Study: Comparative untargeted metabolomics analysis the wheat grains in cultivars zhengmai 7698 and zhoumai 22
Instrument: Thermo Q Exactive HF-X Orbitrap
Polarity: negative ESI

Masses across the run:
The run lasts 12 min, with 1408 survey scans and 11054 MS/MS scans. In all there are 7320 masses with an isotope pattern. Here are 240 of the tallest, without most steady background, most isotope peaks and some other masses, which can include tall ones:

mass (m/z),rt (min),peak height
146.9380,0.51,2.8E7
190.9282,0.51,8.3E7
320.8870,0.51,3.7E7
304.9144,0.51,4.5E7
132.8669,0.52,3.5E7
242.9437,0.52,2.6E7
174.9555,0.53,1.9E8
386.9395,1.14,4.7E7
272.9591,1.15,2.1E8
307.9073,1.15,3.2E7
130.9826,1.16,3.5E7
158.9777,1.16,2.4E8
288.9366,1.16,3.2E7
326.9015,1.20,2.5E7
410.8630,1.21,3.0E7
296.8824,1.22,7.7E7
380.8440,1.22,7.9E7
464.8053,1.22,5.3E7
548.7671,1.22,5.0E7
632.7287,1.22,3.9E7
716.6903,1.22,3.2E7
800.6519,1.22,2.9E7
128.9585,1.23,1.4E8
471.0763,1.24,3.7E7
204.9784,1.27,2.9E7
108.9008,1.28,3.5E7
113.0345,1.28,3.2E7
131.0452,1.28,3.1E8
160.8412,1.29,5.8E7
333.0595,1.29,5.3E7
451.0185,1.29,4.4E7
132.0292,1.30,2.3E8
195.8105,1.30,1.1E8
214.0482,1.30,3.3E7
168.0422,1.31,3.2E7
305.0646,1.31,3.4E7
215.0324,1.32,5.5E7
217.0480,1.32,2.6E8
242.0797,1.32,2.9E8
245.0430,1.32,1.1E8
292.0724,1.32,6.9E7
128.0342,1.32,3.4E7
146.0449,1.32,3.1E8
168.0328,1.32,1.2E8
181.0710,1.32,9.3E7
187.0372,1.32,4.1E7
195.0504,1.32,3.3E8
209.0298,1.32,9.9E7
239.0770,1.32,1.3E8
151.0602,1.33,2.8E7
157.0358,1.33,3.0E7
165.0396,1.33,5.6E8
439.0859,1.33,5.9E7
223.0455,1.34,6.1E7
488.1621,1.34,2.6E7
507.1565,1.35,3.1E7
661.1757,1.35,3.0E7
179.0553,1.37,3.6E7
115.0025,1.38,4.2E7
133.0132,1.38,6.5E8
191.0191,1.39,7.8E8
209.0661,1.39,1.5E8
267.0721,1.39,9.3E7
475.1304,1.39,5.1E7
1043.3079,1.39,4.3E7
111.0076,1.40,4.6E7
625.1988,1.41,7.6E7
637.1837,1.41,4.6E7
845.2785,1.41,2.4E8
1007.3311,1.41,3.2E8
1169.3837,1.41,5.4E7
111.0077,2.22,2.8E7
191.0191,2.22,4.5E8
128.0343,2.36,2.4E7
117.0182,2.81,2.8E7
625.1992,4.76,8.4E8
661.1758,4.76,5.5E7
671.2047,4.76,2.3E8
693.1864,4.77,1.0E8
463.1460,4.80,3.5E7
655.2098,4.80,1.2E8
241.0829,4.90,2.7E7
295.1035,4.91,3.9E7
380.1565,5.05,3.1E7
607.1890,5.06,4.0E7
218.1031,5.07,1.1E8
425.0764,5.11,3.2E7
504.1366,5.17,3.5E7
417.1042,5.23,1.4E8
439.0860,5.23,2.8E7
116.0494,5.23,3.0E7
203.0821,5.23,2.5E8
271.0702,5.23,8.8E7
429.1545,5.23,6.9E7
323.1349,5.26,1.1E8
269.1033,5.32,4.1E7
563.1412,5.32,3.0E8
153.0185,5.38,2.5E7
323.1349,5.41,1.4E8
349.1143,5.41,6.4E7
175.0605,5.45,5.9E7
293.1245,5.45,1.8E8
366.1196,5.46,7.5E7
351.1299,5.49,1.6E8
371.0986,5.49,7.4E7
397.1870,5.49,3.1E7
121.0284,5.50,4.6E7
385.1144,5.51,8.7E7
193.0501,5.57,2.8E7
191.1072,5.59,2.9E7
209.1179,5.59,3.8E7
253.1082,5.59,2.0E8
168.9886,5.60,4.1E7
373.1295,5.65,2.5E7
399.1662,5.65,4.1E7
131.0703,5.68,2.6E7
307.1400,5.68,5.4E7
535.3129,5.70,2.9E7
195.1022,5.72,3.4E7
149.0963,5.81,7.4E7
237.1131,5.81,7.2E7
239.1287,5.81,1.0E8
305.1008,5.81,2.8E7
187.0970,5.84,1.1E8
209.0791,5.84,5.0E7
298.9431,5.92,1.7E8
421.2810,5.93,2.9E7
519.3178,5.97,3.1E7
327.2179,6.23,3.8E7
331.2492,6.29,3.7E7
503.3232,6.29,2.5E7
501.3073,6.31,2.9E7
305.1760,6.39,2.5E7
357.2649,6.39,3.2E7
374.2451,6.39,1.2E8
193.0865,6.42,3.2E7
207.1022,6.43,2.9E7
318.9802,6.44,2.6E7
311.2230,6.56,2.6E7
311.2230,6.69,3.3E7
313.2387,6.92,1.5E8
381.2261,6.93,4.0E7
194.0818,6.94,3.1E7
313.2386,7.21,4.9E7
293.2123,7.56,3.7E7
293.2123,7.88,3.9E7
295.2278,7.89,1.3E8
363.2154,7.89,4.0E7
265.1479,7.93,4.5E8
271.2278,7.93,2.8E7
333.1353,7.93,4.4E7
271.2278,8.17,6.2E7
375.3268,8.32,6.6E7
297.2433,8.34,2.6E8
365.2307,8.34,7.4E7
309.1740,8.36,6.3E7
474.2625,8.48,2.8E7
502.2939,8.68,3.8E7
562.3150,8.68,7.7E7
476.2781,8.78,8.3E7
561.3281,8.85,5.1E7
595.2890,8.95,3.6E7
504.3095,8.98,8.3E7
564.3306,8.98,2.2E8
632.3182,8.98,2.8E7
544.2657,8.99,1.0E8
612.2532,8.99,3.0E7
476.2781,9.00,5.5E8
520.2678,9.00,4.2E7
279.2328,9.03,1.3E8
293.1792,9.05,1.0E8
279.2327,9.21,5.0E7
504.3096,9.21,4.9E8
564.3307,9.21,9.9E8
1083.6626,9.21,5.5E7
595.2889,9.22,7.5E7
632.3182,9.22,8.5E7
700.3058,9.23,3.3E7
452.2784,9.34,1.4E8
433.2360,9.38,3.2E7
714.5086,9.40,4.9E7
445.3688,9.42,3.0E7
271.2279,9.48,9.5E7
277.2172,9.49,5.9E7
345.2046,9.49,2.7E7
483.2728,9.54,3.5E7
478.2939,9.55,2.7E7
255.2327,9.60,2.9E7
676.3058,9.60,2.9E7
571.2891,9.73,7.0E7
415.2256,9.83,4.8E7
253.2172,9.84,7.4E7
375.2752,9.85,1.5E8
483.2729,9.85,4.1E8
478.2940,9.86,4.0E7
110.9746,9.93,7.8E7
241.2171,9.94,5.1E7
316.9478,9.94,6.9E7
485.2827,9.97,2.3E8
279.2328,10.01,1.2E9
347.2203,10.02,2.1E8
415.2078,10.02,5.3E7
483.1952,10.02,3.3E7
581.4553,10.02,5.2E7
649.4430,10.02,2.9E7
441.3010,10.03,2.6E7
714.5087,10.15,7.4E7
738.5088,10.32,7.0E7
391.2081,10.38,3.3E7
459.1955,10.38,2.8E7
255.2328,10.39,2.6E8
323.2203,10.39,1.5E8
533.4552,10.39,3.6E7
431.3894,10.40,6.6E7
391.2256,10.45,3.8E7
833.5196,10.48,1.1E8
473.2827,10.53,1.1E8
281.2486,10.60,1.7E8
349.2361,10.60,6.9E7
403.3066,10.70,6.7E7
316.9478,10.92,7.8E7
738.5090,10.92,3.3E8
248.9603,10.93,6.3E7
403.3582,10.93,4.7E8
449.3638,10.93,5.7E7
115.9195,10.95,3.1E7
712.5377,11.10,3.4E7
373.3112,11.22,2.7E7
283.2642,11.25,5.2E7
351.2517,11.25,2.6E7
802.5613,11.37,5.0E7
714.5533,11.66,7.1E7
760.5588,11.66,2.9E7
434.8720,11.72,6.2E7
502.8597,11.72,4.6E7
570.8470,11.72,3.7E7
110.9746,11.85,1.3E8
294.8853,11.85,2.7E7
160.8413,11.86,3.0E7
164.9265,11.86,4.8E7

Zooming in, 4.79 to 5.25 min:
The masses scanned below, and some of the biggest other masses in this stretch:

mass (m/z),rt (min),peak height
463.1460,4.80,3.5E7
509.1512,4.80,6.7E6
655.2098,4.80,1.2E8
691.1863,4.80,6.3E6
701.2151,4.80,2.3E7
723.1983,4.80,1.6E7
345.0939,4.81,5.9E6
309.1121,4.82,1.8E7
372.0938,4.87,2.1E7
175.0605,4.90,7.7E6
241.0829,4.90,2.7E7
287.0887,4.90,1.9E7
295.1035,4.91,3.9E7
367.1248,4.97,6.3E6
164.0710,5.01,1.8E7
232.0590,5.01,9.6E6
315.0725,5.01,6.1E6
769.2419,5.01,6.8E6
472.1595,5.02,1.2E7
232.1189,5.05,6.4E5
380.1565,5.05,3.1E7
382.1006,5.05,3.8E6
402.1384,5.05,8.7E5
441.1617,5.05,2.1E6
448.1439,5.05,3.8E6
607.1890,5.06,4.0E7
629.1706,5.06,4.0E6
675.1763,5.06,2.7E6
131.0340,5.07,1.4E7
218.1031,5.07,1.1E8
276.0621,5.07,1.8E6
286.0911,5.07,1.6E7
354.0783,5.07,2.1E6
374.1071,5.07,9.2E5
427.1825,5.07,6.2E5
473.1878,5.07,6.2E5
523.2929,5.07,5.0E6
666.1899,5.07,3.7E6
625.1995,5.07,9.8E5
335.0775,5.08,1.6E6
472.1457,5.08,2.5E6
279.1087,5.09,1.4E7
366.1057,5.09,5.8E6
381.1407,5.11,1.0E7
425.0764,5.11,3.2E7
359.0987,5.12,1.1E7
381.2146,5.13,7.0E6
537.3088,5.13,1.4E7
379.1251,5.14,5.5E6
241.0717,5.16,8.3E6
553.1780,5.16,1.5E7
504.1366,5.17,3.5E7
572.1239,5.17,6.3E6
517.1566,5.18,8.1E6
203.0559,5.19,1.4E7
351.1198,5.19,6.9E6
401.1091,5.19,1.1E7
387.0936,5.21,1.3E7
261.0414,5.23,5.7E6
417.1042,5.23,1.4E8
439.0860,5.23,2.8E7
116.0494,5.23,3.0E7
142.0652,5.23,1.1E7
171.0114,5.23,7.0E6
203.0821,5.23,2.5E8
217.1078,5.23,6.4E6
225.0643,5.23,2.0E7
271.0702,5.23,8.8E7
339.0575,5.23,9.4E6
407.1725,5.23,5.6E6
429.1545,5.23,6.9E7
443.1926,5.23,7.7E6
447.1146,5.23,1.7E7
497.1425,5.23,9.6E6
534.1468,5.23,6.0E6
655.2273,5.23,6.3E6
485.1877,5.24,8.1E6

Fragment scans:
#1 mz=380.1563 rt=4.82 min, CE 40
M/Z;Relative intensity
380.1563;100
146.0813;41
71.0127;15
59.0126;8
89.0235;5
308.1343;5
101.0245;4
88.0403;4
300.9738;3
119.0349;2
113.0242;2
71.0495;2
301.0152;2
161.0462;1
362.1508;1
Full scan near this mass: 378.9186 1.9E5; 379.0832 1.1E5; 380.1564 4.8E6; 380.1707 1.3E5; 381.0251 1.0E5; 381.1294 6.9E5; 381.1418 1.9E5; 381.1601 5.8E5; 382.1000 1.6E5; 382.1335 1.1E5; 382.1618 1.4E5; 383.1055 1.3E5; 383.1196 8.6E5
No formula scored well. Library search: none.

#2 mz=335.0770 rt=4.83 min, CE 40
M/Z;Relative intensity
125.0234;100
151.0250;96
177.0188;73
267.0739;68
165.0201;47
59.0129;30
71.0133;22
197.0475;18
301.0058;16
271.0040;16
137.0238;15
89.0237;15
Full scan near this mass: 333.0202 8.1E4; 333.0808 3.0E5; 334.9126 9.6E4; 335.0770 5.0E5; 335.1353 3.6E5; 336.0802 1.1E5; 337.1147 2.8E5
Ion formula probably C16H15O8-.

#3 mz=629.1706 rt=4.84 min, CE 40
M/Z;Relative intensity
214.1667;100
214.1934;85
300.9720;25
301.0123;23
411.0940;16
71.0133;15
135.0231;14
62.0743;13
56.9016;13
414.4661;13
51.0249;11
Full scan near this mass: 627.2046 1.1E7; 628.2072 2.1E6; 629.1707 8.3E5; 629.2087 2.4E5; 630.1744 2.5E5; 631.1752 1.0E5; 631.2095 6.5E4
Ion formula probably C25H34NaO17-. This ion alone may not settle the call.

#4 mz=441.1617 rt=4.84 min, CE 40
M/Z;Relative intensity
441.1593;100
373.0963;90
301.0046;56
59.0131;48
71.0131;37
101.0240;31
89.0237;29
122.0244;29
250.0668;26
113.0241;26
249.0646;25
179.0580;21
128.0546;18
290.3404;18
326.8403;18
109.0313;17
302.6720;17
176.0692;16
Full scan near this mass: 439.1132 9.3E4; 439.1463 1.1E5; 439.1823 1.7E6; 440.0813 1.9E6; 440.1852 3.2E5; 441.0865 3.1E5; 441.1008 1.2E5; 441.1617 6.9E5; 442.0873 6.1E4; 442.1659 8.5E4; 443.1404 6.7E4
Ion formula probably C17H29O13-. This scan alone may not settle the call.

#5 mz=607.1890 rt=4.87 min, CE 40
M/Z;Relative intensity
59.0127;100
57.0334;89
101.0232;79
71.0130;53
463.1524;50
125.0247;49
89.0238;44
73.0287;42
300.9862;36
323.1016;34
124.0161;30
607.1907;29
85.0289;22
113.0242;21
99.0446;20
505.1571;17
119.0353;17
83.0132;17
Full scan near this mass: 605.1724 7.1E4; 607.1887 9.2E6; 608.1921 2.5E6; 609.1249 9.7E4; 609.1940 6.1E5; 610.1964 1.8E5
Ion C25H35O17-, likely [M-H]- of C25H36O17; structure open. Confidence 0.77.
Assigned peaks:
  57.0334 = C3H5O-
  59.0127 = C2H3O2-
  71.0130 = C3H3O2-
  73.0287 = C3H5O2-
  83.0132 = C4H3O2-
  85.0289 = C4H5O2-
  89.0238 = C3H5O3-
  99.0446 = C5H7O2-
  101.0232 = C4H5O3-
  113.0242 = C5H5O3-
  124.0161 = C6H4O3-•
  607.1907 = precursor

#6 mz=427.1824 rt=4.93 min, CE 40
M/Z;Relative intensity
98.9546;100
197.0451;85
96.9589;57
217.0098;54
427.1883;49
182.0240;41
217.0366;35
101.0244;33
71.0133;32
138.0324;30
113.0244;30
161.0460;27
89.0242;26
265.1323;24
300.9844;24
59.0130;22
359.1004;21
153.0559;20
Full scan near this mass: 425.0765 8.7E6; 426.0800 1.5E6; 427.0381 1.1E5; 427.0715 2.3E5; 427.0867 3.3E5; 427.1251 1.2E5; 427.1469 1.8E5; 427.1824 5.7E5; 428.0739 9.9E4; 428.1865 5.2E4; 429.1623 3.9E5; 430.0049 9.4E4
Ion formula probably C17H31O12-. The spectrum may be mixed.

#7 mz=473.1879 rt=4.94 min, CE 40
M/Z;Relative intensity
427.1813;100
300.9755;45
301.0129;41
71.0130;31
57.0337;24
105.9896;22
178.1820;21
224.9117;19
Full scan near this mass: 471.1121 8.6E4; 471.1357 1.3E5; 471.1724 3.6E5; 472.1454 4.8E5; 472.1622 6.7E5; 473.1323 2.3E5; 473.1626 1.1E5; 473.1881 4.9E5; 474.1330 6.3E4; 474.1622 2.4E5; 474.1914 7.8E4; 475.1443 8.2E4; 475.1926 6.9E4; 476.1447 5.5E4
Ion formula probably C18H33O14-. This ion alone may not settle the call.

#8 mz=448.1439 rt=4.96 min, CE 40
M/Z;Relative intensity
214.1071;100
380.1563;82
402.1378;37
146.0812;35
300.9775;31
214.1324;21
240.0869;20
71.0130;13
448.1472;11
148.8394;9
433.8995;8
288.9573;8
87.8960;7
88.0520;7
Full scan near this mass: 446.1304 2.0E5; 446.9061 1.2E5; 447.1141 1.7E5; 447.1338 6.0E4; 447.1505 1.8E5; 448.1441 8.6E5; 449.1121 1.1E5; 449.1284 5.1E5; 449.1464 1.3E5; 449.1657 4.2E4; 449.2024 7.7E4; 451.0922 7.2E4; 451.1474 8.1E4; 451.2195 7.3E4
Ion formula probably C16H27NNaO12-. This ion alone may not settle the call. Confidence 0.66.
Assigned peaks:
  71.0130 = C3H3O2-
  146.0812 = C6H12NO3-
  214.1071 = C10H16NO4-
  214.1324 = C13H19NaO-•
  240.0869 = C11H14NO5-

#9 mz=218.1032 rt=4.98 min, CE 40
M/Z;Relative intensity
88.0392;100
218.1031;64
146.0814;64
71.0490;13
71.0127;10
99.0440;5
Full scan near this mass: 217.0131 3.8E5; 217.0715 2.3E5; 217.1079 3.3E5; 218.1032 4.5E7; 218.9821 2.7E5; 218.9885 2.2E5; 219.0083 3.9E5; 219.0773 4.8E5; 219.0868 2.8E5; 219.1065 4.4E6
Level 2: pantothenic acid | C9H17NO5 | [M-H]- | CC(C)(CO)C(O)C(=O)NCCC(=O)O Isomers are not excluded.
Assigned peaks:
  71.0127 = C3H3O2-
  71.0490 = C4H7O- (piece *C(C)(C)CO)
  88.0392 = C3H6NO2-
  99.0440 = C5H7O2-
  146.0814 = C6H12NO3- (piece *NC(=O)C(O)C(C)(C)CO)
  218.1031 = precursor

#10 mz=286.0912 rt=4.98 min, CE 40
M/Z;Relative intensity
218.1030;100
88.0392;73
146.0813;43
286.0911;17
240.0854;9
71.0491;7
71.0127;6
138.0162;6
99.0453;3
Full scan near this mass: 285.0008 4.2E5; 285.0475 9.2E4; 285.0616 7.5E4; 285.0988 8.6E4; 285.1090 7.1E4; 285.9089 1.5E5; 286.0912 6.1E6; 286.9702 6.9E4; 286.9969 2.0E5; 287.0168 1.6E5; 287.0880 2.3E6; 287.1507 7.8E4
Comes out with scan 9, and the two masses fit one molecule, C9H17NO5, as [M-H]- there and [M-H+HCOONa]- here. The ion is then C10H17NNaO7-.
Assigned peaks:
  71.0127 = C3H3O2-
  71.0491 = C4H7O-
  88.0392 = C3H6NO2-
  138.0162 = C4H5NNaO3-
  146.0813 = C6H12NO3-
  286.0911 = precursor

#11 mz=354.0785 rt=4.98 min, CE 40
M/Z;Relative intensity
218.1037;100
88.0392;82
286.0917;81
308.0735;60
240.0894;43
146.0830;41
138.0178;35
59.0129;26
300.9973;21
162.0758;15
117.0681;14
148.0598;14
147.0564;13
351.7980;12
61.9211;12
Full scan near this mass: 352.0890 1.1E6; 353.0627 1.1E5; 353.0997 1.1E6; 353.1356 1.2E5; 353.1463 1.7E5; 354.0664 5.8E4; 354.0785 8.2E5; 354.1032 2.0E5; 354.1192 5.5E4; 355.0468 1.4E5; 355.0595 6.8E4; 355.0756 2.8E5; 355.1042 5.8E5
No formula scored well. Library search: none.

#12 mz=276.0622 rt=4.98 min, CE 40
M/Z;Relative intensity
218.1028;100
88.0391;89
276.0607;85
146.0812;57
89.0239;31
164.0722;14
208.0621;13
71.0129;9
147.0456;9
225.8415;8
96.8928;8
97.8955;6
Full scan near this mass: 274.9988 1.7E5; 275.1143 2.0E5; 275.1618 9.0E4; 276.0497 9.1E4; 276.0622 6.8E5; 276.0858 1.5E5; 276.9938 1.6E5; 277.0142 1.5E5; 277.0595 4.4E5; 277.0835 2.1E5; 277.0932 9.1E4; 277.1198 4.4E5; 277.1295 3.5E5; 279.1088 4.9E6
No formula scored well. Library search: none.

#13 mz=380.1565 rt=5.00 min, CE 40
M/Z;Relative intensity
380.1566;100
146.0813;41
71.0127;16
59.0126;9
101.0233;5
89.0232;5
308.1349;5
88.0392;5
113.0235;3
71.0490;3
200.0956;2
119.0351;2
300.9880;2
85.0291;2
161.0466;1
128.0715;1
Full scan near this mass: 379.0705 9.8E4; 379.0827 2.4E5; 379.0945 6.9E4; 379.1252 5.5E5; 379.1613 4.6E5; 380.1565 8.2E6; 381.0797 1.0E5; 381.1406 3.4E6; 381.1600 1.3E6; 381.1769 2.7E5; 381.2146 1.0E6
No formula scored well. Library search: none.

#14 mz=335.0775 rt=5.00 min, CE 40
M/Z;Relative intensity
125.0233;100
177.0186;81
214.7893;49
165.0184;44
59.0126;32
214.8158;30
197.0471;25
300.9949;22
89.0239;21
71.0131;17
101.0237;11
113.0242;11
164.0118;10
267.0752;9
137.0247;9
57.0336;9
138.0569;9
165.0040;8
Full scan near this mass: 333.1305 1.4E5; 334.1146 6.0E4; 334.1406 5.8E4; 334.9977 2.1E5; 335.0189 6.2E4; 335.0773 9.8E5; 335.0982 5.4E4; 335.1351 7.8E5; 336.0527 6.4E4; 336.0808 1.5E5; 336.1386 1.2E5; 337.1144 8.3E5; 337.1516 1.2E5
No formula scored well. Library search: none. The spectrum may be mixed.

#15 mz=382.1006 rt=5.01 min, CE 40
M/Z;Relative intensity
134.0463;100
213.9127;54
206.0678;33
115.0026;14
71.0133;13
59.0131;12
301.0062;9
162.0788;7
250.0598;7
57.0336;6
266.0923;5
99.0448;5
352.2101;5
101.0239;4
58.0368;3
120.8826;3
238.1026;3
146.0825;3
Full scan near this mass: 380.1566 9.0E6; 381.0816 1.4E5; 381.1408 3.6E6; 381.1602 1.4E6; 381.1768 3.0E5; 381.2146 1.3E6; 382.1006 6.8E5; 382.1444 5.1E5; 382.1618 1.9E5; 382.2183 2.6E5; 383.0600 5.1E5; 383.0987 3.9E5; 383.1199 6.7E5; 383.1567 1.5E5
Mass differences fit C6H8O6 to 206.0678. No formula scored well. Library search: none. The spectrum may be mixed.

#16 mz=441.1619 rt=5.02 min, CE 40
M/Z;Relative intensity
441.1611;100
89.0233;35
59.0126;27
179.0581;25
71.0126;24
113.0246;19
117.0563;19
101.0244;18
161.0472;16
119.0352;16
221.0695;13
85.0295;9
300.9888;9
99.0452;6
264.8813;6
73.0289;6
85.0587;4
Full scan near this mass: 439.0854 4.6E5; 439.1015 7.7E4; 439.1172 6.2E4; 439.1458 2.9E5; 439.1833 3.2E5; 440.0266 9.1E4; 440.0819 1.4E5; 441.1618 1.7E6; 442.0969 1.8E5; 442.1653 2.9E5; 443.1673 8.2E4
Mass differences fit C12H20O10 to 117.0563. No formula scored well. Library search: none.

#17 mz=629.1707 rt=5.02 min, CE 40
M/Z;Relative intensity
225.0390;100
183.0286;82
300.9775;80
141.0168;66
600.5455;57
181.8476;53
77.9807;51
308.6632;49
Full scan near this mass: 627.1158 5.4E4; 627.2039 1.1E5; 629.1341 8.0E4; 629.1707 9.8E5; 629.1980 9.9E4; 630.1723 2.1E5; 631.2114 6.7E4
Comes out with scan 5, and the two masses fit one molecule, C25H36O17, as [M-H]- there and [M+Na-2H]- here. That would make the ion C25H34NaO17-.

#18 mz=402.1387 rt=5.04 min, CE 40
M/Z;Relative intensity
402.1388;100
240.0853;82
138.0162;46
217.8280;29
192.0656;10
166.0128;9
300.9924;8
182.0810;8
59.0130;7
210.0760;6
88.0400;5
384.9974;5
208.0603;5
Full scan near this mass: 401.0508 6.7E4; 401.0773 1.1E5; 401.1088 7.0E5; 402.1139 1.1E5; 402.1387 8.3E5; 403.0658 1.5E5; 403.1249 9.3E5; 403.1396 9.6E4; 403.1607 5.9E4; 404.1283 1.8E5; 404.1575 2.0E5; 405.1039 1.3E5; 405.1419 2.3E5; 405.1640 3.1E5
No formula scored well. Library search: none.

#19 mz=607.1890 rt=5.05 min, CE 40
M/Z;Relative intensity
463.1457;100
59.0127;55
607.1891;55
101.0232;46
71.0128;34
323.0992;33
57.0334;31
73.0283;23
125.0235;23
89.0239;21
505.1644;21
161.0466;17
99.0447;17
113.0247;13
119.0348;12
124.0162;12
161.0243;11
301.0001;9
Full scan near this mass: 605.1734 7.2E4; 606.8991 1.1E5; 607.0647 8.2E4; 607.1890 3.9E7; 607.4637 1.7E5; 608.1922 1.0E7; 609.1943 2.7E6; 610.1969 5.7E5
No formula scored well. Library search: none.

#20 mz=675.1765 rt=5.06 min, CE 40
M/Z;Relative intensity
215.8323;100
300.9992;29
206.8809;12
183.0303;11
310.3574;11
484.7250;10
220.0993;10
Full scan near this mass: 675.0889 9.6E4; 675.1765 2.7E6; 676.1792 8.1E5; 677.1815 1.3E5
Elutes with scan 5, and the two masses fit one molecule, C25H36O17, as [M-H]- there and [M-H+HCOONa]- here. The ion is then C26H36NaO19-.

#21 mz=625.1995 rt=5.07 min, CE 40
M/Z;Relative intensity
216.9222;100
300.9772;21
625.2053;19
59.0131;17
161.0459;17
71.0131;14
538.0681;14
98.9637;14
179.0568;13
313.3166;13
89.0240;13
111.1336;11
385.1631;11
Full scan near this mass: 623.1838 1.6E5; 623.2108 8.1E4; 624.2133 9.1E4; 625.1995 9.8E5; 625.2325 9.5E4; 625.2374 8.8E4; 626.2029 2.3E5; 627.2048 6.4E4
The ion is C25H37O18-. This scan alone may not settle the call. Some main peaks are unassigned, so the spectrum may be mixed.

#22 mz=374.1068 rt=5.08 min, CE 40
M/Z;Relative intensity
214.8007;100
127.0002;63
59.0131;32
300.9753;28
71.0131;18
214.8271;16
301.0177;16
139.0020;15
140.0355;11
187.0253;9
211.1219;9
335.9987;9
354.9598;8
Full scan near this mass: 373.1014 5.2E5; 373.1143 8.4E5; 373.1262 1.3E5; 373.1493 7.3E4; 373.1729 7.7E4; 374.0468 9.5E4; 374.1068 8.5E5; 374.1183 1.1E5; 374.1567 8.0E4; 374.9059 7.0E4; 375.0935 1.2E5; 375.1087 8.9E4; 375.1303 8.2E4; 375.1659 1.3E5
No formula scored well. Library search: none.

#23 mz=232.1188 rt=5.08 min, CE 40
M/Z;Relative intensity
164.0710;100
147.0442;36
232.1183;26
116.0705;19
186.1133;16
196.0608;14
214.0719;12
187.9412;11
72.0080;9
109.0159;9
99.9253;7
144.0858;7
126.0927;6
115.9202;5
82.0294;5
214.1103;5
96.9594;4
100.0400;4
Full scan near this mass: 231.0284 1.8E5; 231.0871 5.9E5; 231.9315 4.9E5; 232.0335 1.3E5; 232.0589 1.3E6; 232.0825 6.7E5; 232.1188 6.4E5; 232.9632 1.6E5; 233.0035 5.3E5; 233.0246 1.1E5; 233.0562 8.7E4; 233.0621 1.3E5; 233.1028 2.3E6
Ion formula probably C10H18NO5-. Confidence 0.84. The spectrum may be mixed.
Assigned peaks:
  72.0080 = C2H2NO2-
  82.0294 = C4H4NO-
  116.0705 = C5H10NO2-
  147.0442 = C9H7O2-
  164.0710 = C9H10NO2-
  186.1133 = C9H16NO3- loss of CH2O2
  232.1183 = precursor

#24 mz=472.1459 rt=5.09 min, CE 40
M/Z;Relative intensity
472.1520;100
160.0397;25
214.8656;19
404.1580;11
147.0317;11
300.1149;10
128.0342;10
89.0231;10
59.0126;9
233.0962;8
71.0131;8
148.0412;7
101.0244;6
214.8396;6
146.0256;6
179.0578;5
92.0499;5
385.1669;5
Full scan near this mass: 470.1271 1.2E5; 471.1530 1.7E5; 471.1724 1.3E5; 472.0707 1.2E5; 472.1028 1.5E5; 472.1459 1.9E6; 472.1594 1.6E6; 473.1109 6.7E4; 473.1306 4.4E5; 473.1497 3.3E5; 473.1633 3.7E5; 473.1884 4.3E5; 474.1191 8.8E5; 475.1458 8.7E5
No formula scored well. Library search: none.

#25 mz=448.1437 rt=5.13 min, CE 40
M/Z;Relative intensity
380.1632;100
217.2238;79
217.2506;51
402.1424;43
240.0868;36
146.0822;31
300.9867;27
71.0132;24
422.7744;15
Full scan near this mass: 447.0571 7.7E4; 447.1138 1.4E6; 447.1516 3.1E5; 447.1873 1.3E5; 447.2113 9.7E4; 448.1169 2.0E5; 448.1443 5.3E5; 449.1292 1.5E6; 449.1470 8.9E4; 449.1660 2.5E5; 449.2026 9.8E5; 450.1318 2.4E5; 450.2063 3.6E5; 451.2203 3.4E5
Ion formula probably C16H27NNaO12-. This ion alone may not settle the call. Some main peaks are unassigned, so the spectrum may be mixed.

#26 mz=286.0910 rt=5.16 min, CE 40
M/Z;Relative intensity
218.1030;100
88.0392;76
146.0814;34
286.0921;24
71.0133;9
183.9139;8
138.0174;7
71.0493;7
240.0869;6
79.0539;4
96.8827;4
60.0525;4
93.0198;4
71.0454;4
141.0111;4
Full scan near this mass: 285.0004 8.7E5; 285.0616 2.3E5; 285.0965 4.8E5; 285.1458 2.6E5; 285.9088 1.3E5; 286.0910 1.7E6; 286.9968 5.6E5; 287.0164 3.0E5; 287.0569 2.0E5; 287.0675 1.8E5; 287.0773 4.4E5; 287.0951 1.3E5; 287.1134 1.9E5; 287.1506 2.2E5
Comes out with scan 9, and the two masses fit one molecule, C9H17NO5, as [M-H]- there and [M-H+HCOONa]- here. That would make the ion C10H17NNaO7-.
Assigned peaks:
  71.0133 = C3H3O2-
  71.0493 = C4H7O-
  79.0539 = C6H7-
  88.0392 = C3H6NO2-
  146.0814 = C6H12NO3-
  286.0921 = precursor

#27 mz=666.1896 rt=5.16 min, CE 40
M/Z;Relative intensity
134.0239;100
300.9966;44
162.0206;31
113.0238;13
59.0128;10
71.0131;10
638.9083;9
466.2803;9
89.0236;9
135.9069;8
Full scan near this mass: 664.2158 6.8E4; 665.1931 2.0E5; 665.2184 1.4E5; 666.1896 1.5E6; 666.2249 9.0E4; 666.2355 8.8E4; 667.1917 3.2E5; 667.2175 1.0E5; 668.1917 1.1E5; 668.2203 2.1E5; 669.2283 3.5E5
No formula scored well. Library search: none.

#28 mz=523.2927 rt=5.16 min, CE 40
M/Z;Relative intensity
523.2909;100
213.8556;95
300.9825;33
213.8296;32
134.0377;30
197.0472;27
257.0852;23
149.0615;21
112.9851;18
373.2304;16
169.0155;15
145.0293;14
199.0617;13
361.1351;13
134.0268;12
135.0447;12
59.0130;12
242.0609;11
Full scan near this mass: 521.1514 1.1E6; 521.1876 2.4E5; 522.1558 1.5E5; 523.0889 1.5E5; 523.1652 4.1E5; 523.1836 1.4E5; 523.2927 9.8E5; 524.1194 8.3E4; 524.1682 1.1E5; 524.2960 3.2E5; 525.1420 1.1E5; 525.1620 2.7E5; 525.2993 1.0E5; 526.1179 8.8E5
No formula scored well. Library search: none.

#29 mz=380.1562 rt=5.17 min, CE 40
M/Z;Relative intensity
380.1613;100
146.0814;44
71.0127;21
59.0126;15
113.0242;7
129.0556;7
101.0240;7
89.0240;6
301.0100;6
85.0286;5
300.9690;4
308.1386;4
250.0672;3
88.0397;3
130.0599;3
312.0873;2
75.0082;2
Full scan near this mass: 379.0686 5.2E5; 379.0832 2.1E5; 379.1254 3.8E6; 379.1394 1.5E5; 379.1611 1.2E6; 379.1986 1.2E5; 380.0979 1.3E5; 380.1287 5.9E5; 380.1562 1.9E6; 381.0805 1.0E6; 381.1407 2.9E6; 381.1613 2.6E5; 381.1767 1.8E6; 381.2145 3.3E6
No formula scored well. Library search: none.

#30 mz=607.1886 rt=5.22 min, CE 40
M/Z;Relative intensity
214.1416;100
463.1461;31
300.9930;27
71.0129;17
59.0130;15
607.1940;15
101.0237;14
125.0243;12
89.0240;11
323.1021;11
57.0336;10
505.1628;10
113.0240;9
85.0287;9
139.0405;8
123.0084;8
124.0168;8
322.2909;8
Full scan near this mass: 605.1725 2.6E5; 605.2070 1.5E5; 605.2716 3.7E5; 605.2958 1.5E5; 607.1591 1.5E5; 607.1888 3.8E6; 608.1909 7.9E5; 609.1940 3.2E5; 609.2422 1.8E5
The ion is C25H35O17-. This ion alone may not settle the call. Some main peaks are unassigned, so the spectrum may be mixed.

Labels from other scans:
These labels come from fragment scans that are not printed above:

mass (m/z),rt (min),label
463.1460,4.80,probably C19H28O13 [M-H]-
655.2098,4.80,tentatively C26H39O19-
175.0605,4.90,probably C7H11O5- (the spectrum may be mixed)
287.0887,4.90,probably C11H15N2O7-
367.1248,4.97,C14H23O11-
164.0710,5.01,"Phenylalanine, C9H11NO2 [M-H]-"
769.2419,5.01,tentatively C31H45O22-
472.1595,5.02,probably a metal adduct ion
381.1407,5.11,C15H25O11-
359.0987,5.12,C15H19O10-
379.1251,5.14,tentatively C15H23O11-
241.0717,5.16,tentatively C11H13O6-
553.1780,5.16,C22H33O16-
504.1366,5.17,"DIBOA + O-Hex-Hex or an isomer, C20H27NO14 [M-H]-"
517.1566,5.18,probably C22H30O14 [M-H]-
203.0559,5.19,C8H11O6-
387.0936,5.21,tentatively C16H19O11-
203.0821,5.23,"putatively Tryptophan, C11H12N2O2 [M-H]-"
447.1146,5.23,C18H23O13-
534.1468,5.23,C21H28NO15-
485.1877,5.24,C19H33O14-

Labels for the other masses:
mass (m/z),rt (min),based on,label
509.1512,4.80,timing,probably [M+HCOO]- of the molecule that gives 463.1460 (C19H28O13)
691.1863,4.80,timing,probably [M+Cl]- of the molecule that gives 655.2098 (tentatively C26H40O19)
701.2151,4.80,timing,probably [M+HCOO]- of the molecule that gives 655.2098 (tentatively C26H40O19)
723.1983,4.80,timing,probably [M-H+HCOONa]- of the molecule that gives 655.2098 (tentatively C26H40O19)
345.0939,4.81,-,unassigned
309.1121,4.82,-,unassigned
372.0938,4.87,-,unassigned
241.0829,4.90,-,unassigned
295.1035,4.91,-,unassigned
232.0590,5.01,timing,probably [M-H+HCOONa]- of the molecule that gives 164.0710 (Phenylalanine)
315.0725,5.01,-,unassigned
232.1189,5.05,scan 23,tentatively C10H18NO5- (the spectrum may be mixed)
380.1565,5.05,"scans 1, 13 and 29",unassigned
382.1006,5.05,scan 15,unassigned
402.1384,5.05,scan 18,unassigned
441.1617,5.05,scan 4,tentatively C17H29O13-
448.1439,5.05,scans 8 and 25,tentatively C16H27NNaO12-
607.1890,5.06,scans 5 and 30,probably C25H36O17 [M-H]-
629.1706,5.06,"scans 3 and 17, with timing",probably [M+Na-2H]- of the molecule that gives 607.1890 (C25H36O17)
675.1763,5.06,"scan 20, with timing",probably [M-H+HCOONa]- of the molecule that gives 607.1890 (C25H36O17)
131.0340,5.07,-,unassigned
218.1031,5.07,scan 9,"putatively pantothenic acid, C9H17NO5 [M-H]-"
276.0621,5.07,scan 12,unassigned
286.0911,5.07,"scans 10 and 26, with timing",probably [M-H+HCOONa]- of the molecule that gives 218.1031 (putatively pantothenic acid)
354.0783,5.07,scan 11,unassigned
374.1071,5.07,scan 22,unassigned
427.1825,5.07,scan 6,tentatively C17H31O12- (the spectrum may be mixed)
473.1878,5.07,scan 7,tentatively C18H33O14-
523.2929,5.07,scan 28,unassigned
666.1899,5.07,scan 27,unassigned
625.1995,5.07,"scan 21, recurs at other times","probably C25H37O18- (the spectrum may be mixed) (perhaps background, or a peak's tail)"
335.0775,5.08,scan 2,tentatively C16H15O8-
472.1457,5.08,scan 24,unassigned
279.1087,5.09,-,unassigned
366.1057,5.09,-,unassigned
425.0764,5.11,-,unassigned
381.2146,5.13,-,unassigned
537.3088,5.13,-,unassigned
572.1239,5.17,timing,probably [M-H+HCOONa]- of the molecule that gives 504.1366 (DIBOA + O-Hex-Hex or an isomer)
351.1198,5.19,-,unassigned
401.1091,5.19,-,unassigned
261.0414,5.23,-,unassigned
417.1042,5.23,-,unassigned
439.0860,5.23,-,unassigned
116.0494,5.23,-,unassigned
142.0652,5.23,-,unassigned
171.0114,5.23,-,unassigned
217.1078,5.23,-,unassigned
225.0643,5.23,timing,probably [M+Na-2H]- of the molecule that gives 203.0821 (putatively Tryptophan)
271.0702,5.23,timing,probably [M-H+HCOONa]- of the molecule that gives 203.0821 (putatively Tryptophan)
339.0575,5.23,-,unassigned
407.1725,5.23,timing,probably [2M-H]- of the molecule that gives 203.0821 (putatively Tryptophan)
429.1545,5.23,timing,probably [2M+Na-2H]- of the molecule that gives 203.0821 (putatively Tryptophan)
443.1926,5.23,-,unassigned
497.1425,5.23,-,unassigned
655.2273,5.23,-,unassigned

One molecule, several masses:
- At 4.80 min, 2 masses probably come from one molecule, C19H28O13: 463.1460 [M-H]- and 509.1512 [M+HCOO]-.
- At 4.80 min, 4 masses probably come from one molecule, C26H40O19: 655.2098 [M-H]-, 701.2151 [M+HCOO]-, 691.1863 [M+Cl]- and 723.1983 [M-H+HCOONa]-.
- At 5.01 min, 2 masses probably come from one molecule, Phenylalanine (C9H11NO2): 164.0710 [M-H]- and 232.0590 [M-H+HCOONa]-.
- At 5.06 min, 3 masses probably come from one molecule, C25H36O17: 607.1890 [M-H]-, 629.1706 [M+Na-2H]- and 675.1763 [M-H+HCOONa]-.
- At 5.07 min, 2 masses probably come from one molecule, putatively pantothenic acid (C9H17NO5): 218.1031 [M-H]- and 286.0911 [M-H+HCOONa]-.
- At 5.17 min, 2 masses probably come from one molecule, DIBOA + O-Hex-Hex or an isomer (C20H27NO14): 504.1366 [M-H]- and 572.1239 [M-H+HCOONa]-.
- At 5.23 min, 5 masses probably come from one molecule, putatively Tryptophan (C11H12N2O2): 203.0821 [M-H]-, 225.0643 [M+Na-2H]-, 271.0702 [M-H+HCOONa]-, 407.1725 [2M-H]- and 429.1545 [2M+Na-2H]-.